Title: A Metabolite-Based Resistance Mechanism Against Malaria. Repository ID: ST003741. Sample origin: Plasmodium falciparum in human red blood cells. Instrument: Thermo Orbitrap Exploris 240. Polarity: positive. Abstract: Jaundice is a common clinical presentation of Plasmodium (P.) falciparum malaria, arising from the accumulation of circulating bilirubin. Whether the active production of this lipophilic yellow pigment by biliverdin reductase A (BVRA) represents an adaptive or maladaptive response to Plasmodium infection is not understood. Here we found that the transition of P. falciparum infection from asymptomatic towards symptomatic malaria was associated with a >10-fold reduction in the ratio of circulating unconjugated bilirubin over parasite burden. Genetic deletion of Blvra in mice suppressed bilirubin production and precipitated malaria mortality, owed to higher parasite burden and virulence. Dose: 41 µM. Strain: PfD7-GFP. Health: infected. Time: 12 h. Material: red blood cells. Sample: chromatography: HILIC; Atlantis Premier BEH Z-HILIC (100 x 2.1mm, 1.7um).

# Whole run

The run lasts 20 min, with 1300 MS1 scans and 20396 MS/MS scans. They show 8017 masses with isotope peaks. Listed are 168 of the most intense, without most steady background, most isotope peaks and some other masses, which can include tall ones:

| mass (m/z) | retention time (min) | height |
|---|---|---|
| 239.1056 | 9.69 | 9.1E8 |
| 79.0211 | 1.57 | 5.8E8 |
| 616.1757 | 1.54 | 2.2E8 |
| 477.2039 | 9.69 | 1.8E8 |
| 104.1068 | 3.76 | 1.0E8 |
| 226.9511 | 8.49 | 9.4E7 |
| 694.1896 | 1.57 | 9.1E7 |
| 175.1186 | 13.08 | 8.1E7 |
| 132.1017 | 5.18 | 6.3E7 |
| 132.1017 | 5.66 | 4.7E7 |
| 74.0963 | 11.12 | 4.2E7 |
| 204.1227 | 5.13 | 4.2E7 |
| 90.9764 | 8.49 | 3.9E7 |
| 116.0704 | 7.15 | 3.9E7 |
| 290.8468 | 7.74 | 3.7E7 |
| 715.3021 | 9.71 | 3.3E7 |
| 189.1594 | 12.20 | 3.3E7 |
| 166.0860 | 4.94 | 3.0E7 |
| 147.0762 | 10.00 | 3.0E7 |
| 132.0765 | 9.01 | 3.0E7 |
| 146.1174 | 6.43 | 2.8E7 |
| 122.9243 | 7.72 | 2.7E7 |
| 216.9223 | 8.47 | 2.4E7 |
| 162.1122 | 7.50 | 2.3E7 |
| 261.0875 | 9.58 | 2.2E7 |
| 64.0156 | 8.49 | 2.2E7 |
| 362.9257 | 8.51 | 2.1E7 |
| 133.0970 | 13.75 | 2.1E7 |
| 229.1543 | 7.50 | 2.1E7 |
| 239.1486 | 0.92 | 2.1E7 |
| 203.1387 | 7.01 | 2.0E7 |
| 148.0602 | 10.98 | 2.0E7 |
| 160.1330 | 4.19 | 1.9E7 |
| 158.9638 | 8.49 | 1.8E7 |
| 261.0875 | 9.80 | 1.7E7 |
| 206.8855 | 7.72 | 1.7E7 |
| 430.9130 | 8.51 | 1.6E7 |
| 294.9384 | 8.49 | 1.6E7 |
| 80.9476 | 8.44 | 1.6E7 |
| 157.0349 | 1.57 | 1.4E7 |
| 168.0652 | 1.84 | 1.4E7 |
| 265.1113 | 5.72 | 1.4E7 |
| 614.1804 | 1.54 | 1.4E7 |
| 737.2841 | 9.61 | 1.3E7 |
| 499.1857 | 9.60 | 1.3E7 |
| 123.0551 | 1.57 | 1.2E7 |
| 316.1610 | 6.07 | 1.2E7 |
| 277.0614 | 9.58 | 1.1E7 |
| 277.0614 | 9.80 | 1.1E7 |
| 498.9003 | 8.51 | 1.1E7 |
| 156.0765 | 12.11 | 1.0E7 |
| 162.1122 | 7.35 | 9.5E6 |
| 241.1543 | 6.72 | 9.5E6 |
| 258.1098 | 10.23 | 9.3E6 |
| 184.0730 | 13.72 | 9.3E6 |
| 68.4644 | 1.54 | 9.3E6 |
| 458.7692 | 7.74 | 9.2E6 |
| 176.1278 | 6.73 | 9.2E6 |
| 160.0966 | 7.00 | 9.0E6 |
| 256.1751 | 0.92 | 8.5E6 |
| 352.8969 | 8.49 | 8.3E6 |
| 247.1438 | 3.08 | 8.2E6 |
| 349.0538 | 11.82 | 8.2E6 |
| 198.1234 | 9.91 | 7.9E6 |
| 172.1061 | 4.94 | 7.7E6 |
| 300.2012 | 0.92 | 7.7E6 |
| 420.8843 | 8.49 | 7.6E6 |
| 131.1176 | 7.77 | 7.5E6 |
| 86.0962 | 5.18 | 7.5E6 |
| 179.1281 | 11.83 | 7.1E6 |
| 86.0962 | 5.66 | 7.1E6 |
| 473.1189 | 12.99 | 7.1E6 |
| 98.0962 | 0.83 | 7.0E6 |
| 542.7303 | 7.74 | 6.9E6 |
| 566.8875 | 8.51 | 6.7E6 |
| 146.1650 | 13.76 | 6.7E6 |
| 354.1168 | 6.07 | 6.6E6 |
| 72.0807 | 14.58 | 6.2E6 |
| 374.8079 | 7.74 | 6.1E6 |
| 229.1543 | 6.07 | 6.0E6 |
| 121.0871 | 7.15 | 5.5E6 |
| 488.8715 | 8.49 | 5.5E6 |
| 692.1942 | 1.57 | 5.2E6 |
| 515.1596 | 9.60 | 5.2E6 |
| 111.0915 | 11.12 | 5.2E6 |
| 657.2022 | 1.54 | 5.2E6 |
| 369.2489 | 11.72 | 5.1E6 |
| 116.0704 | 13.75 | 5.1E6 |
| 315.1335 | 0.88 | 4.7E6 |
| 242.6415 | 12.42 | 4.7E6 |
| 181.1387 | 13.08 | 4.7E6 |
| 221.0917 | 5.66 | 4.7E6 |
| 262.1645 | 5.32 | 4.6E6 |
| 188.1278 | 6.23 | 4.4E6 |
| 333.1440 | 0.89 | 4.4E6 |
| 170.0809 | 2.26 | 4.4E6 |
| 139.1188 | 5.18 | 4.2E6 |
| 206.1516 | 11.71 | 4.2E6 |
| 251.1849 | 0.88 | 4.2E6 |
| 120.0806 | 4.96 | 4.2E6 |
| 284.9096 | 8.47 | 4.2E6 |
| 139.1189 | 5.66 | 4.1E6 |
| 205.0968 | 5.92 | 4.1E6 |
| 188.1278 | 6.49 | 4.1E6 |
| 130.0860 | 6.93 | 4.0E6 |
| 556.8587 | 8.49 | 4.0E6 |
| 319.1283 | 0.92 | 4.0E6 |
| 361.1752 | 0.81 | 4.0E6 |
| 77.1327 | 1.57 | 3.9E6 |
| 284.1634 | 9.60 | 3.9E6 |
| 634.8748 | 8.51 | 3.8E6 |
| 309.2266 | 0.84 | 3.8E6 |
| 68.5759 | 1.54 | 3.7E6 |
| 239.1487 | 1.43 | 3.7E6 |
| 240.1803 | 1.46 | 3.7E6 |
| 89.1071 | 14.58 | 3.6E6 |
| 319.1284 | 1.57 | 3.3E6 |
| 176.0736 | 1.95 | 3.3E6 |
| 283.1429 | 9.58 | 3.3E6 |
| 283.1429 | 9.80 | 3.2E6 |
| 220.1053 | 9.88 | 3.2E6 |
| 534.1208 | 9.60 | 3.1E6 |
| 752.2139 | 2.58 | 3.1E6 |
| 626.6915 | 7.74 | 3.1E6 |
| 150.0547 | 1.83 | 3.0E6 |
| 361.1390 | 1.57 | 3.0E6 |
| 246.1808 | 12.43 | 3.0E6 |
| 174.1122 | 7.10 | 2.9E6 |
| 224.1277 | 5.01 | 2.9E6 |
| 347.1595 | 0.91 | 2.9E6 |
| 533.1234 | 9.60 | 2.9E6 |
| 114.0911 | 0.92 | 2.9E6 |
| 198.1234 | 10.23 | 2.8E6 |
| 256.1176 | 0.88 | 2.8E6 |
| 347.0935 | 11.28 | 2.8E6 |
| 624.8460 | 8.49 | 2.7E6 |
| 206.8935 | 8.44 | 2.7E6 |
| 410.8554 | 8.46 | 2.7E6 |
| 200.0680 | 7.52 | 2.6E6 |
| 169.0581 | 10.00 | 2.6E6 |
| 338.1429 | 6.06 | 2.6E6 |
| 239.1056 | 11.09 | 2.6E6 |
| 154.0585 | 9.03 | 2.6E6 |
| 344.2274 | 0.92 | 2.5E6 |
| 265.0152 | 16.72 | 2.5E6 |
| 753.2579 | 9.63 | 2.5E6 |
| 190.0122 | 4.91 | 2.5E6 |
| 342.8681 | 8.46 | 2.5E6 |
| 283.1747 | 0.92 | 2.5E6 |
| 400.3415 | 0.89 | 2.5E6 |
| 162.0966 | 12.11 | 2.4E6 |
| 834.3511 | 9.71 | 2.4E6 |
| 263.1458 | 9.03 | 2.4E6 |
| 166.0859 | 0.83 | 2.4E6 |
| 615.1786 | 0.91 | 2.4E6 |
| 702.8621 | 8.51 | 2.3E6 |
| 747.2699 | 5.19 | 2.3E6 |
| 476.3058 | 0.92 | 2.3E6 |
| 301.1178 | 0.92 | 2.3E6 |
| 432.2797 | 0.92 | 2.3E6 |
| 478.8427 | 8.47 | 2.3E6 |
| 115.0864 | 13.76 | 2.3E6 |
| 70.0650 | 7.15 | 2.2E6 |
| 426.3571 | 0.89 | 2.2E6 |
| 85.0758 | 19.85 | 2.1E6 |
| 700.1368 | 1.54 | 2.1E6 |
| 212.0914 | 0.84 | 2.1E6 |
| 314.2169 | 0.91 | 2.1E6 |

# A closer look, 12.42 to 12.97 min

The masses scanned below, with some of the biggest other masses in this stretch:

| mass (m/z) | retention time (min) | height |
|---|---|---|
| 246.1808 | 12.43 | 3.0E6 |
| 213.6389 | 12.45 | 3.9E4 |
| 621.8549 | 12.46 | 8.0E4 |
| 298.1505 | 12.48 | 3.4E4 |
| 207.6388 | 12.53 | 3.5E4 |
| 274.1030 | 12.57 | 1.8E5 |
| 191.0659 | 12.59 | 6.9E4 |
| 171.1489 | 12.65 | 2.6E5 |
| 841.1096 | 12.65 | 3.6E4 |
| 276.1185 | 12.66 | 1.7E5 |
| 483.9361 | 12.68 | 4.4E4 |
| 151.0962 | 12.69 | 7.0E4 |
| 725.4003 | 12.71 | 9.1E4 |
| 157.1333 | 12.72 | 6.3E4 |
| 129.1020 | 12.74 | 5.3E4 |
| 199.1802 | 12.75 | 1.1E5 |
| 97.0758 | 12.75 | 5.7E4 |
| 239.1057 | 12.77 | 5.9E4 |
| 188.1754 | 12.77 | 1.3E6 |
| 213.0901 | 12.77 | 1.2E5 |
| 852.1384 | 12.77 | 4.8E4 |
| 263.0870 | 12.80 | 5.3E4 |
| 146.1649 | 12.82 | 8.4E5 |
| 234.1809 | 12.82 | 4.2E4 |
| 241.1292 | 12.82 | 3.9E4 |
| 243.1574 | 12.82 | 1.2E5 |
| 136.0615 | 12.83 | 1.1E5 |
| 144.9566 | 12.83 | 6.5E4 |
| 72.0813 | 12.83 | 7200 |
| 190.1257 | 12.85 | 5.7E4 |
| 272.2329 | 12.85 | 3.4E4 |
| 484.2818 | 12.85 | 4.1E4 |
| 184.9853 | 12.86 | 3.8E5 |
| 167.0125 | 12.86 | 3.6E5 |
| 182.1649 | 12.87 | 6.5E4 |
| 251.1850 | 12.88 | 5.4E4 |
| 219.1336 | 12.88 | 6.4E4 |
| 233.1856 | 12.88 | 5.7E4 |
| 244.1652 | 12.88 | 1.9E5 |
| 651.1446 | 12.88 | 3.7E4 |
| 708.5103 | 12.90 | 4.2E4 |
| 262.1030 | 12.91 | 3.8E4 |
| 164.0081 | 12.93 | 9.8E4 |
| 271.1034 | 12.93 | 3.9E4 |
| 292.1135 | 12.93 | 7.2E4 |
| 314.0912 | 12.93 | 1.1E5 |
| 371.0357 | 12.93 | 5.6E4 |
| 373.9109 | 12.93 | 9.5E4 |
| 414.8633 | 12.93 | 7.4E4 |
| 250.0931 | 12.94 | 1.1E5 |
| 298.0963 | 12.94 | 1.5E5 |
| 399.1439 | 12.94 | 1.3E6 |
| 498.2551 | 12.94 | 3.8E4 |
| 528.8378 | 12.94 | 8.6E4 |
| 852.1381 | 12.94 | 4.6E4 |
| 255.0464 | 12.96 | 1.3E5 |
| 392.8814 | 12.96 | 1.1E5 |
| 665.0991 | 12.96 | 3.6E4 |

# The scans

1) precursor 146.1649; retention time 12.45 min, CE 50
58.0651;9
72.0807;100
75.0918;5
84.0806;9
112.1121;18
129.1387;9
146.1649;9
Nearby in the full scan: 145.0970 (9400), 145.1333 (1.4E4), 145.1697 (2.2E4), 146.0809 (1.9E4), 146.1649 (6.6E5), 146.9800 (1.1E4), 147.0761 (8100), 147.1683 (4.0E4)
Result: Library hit: spermidine; C7H19N3; [M+H]+; NCCCCNCCCN. Stereochemistry is not determined. (Organonitrogen compounds).
Peak formulas, by exact mass: 58.0651 C3H8N+ (loss of C4H12N2); 72.0807 C4H10N+ (piece *CCCCN); 75.0918 C3H11N2+ (loss of C4H9N); 129.1387 C7H17N2+ (loss of NH3); 146.1649 C7H20N3+ (precursor)

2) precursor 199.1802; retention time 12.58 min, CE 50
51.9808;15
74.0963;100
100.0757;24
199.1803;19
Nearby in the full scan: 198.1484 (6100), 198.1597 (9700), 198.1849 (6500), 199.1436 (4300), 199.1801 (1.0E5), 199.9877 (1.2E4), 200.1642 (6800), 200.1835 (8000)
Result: C11H23N2O+; most likely C11H22N2O as [M+H]+. No structure assigned. Confidence 0.92. Likely class: Organic carbonic acids and derivatives.
Peak formulas, by exact mass: 74.0963 C4H12N+; 100.0757 C5H10NO+ (loss of C6H13N); 199.1803 C11H23N2O+ (precursor)
Structure candidates for C11H22N2O [M+H]+, most likely first: 3-cyclohexyl-1,1-diethylurea, CCN(CC)C(=O)NC1CCCCC1 (0.44); not listed (0.56)

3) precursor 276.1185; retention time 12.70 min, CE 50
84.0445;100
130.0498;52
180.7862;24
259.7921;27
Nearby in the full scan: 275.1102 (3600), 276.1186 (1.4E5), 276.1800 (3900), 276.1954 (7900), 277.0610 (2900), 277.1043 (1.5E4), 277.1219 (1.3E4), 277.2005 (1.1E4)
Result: The ion is C10H18N3O6+. Confidence 0.95. Likely class: Carboxylic acids and derivatives.
Peak formulas, by exact mass: 84.0445 C4H6NO+; 130.0498 C5H8NO3+

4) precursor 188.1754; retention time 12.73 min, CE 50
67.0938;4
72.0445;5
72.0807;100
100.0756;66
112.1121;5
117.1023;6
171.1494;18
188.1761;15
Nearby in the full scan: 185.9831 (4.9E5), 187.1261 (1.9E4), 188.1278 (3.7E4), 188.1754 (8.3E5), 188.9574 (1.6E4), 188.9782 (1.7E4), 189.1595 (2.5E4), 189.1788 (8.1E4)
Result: Neutral formula C9H21N3O ([M+H]+); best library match N1-Acetylspermidine, SMILES CC(=O)NCCCNCCCCN. Regioisomers cannot be ruled out by MS2. (Organic acids and derivatives / Carboximidic acids and derivatives).
Peak formulas, by exact mass: 72.0445 C3H6NO+; 72.0807 C4H10N+ (piece *CCCCN); 100.0756 C5H10NO+ (piece *CCCNC(C)=O); 112.1121 C7H14N+ (loss of C2H8N2O); 117.1023 C5H13N2O+ (piece *NCCCNC(C)=O); 171.1494 C9H19N2O+ (loss of NH3); 188.1761 C9H22N3O+ (precursor)

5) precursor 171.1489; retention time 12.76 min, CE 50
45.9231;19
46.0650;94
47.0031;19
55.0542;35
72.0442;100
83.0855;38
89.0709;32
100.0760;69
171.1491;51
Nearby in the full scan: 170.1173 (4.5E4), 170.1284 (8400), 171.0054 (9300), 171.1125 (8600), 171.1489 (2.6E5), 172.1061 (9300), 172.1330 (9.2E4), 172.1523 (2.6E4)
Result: The ion is C9H19N2O+. Confidence 1.00. Likely class: Organic carbonic acids and derivatives.
Peak formulas, by exact mass: 46.0650 C2H8N+; 55.0542 C4H7+; 72.0442 C3H6NO+ (loss of C6H13N); 83.0855 C6H11+ (loss of C3H8N2O); 89.0709 C3H9N2O+ (loss of C6H10); 100.0760 C5H10NO+ (loss of C4H9N); 171.1491 C9H19N2O+ (precursor)

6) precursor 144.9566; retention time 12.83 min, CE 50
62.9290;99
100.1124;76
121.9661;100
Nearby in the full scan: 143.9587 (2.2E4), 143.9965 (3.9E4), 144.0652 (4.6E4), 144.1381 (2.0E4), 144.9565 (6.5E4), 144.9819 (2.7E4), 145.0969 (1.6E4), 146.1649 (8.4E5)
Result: Reads as inorganic or metal-containing ion. This scan alone may not settle the call. Confidence 0.78. The spectrum may be mixed.

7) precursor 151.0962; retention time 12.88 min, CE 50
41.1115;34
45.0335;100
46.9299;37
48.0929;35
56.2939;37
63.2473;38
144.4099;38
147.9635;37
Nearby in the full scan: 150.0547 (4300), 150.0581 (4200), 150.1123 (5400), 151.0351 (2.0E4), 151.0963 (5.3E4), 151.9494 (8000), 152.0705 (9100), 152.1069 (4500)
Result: C6H15O4+; most likely C6H14O4 as [M+H]+. No structure assigned. Some main peaks are unassigned, so the spectrum may be mixed.

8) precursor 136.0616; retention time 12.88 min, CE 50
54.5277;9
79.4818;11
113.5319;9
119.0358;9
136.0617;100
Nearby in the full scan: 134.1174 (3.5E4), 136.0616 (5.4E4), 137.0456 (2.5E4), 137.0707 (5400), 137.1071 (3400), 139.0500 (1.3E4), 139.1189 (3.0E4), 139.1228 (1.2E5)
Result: The ion is C5H6N5+. This scan alone may not settle the call.

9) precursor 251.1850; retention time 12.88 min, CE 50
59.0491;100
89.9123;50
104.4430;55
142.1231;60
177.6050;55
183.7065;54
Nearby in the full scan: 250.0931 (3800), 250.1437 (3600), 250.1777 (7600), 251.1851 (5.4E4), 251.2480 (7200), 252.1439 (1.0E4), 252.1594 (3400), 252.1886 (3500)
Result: Best ion formula, uncertain: C12H27O5+. Some main peaks are unassigned, so the spectrum may be mixed.

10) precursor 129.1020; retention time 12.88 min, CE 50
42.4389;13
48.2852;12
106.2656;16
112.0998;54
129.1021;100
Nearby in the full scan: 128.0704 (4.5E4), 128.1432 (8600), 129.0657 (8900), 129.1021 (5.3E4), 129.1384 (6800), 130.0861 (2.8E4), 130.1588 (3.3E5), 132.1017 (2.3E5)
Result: C6H13N2O+; most likely C6H12N2O as [M+H]+. No structure assigned. This scan alone may not settle the call. Confidence 0.82.
Structure candidates for C6H12N2O [M+H]+, most likely first: 1-oxido-4-aza-1-azoniabicyclo[2.2.2]octane, [O-][N+]12CCN(CC1)CC2 (0.21); N-(3,4,5,6-tetrahydro-2H-azepin-7-yl)hydroxylamine, ONC1=NCCCCC1 (0.13); CCC1=NCCCN1O (0.05); not listed (0.61)

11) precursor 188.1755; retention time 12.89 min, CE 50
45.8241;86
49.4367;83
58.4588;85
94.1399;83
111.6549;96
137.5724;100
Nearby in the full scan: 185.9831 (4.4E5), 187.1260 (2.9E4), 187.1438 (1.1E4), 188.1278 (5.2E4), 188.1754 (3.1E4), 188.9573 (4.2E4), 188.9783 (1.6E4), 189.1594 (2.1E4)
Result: The ion is C9H22N3O+. This scan alone may not settle the call. Some main peaks are unassigned, so the spectrum may be mixed. The spectrum may be mixed.

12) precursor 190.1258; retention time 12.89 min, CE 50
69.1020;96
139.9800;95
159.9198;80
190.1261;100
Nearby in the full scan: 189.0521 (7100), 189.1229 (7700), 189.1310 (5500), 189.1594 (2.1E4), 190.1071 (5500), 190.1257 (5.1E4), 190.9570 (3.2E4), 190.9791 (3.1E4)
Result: Best ion formula, uncertain: C9H20NOS+. Some main peaks are unassigned, so the spectrum may be mixed.

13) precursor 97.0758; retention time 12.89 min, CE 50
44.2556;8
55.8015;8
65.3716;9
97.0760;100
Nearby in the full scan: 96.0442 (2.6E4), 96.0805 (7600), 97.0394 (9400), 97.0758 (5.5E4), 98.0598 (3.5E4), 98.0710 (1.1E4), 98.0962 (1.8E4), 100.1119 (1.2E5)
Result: The ion is C5H9N2+. This scan alone may not settle the call.

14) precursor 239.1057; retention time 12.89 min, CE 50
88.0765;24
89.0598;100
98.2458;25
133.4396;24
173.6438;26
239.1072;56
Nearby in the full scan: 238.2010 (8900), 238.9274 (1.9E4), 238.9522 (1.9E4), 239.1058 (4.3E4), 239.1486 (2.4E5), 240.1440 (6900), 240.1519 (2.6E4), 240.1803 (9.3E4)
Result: Best ion formula, uncertain: C8H19N2O4S+. Confidence 0.69. The spectrum may be mixed.
Peak formulas, by exact mass: 88.0765 C4H10NO+; 89.0598 C4H9O2+; 239.1072 C8H19N2O4S+ (precursor)
Structure candidates for C8H18N2O4S [M+H]+, most likely first: 4-(2-Hydroxyethyl)-1-piperazineethanesulfonic acid, O=S(=O)(O)CCN1CCN(CCO)CC1 (0.11); not listed (0.89)

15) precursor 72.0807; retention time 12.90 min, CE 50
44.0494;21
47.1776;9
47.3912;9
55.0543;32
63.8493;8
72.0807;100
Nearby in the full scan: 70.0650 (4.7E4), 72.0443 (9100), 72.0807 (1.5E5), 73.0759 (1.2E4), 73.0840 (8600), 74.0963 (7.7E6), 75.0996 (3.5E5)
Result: C4H10N+; most likely C4H9N as [M+H]+. No structure assigned. Confidence 0.88.
Peak formulas, by exact mass: 44.0494 C2H6N+ (loss of C2H4); 55.0543 C4H7+ (loss of NH3); 72.0807 C4H10N+ (precursor)
Structure candidates for C4H9N [M+H]+, most likely first: Pyrrolidine, C1CCNC1 (0.18); butan-1-imine, CCCC=N (0.03); not listed (0.79)

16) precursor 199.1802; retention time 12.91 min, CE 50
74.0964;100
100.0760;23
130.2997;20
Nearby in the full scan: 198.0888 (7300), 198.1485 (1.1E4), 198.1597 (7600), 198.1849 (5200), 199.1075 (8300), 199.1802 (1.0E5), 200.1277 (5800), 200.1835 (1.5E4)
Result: C11H23N2O+; most likely C11H22N2O as [M+H]+. No structure assigned. Confidence 0.89. Likely class: Organic carbonic acids and derivatives.
Peak formulas, by exact mass: 74.0964 C4H12N+; 100.0760 C5H10NO+ (loss of C6H13N)
Structure candidates for C11H22N2O [M+H]+, most likely first: 3-cyclohexyl-1,1-diethylurea, CCN(CC)C(=O)NC1CCCCC1 (0.22); not listed (0.78)

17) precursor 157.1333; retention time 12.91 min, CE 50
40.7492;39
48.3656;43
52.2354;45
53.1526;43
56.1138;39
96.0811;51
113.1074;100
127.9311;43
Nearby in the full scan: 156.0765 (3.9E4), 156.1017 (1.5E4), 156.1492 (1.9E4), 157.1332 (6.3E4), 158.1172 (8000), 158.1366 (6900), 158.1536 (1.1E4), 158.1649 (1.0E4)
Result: C8H17N2O+; most likely C8H16N2O as [M+H]+. No structure assigned. Some main peaks are unassigned, so the spectrum may be mixed.

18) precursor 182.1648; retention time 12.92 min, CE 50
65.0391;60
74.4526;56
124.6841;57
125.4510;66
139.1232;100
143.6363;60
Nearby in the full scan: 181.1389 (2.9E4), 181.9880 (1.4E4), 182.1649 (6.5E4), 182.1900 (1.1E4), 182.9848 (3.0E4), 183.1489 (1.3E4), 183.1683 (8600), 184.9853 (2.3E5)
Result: The ion is C10H20N3+. This scan alone may not settle the call. Some main peaks are unassigned, so the spectrum may be mixed.

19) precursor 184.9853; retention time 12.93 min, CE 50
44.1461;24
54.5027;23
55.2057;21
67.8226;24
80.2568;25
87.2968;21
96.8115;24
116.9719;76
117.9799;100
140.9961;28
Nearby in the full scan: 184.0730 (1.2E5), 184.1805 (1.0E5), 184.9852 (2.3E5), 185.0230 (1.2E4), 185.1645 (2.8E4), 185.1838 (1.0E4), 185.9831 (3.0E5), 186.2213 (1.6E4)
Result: Reads as inorganic or metal-containing ion. This scan alone may not settle the call. Confidence 0.78.

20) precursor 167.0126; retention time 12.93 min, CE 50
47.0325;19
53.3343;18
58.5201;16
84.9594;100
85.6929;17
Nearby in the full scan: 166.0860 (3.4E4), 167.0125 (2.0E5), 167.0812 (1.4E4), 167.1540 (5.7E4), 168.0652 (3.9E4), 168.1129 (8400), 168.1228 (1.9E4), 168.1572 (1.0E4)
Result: Reads as inorganic or metal-containing ion. This scan alone may not settle the call. Confidence 0.78.

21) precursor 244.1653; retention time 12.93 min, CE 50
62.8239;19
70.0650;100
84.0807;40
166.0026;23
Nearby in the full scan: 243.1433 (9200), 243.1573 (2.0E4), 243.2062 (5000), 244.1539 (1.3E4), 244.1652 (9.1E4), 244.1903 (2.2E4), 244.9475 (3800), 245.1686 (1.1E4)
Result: Best ion formula, uncertain: C11H22N3O3+. Confidence 0.71. Likely class: Carboxylic acids and derivatives.
Peak formulas, by exact mass: 70.0650 C4H8N+; 84.0807 C5H10N+
Structure candidates for C11H21N3O3 [M+H]+, most likely first: prolyllysine, NCCCCC(NC(=O)C1CCCN1)C(=O)O (0.44); not listed (0.56)

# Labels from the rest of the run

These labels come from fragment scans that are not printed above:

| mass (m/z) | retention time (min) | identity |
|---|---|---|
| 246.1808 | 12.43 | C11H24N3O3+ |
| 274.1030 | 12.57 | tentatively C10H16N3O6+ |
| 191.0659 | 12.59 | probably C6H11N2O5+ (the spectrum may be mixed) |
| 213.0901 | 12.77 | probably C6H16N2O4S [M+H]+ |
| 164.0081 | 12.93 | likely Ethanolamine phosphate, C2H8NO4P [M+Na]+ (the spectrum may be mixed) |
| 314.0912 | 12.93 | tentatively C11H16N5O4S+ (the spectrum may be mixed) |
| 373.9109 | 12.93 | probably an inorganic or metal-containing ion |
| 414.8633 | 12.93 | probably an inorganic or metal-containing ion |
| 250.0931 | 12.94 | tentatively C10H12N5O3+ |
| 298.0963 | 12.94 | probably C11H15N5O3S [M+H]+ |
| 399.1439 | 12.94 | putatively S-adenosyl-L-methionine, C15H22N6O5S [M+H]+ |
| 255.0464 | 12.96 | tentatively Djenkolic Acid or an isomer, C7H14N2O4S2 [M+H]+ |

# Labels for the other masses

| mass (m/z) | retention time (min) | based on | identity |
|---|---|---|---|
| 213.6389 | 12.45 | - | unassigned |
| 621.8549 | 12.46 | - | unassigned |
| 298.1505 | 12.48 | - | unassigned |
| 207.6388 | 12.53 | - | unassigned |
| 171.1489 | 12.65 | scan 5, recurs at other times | C9H19N2O+ (perhaps background, or a peak's tail) |
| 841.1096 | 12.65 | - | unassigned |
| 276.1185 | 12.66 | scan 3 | C10H18N3O6+ |
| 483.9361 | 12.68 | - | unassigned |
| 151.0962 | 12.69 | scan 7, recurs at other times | probably C6H14O4 [M+H]+ (the spectrum may be mixed) (perhaps background, or a peak's tail) |
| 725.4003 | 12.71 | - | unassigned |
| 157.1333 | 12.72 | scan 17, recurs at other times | probably C8H16N2O [M+H]+ (the spectrum may be mixed) (perhaps background, or a peak's tail) |
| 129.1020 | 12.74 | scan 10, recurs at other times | probably C6H12N2O [M+H]+ (perhaps background, or a peak's tail) |
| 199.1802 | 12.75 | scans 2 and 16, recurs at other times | probably C11H22N2O [M+H]+ (perhaps background, or a peak's tail) |
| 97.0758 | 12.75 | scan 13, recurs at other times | probably C5H9N2+ (perhaps background, or a peak's tail) |
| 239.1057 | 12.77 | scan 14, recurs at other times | tentatively C8H19N2O4S+ (the spectrum may be mixed) (perhaps background, or a peak's tail) |
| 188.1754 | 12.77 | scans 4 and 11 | putatively N1-Acetylspermidine, C9H21N3O [M+H]+ |
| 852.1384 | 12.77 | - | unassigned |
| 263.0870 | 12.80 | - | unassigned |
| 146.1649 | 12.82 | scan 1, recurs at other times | putatively spermidine, C7H19N3 [M+H]+ (perhaps background, or a peak's tail) |
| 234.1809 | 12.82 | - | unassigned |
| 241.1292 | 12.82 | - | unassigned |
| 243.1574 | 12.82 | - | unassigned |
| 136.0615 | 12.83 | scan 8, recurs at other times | probably C5H6N5+ (perhaps background, or a peak's tail) |
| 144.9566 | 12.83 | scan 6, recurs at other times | probably an inorganic or metal-containing ion (perhaps background, or a peak's tail) |
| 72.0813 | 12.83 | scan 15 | probably C4H9N [M+H]+ |
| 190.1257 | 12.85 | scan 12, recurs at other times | tentatively C9H20NOS+ (the spectrum may be mixed) (perhaps background, or a peak's tail) |
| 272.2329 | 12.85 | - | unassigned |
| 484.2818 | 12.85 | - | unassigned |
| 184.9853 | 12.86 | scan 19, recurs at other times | probably an inorganic or metal-containing ion (perhaps background, or a peak's tail) |
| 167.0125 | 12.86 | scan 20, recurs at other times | probably an inorganic or metal-containing ion (perhaps background, or a peak's tail) |
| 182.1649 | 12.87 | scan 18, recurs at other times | probably C10H20N3+ (the spectrum may be mixed) (perhaps background, or a peak's tail) |
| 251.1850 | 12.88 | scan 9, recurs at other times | tentatively C12H27O5+ (the spectrum may be mixed) (perhaps background, or a peak's tail) |
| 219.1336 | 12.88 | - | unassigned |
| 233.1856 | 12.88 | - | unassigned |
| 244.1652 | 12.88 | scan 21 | tentatively C11H22N3O3+ |
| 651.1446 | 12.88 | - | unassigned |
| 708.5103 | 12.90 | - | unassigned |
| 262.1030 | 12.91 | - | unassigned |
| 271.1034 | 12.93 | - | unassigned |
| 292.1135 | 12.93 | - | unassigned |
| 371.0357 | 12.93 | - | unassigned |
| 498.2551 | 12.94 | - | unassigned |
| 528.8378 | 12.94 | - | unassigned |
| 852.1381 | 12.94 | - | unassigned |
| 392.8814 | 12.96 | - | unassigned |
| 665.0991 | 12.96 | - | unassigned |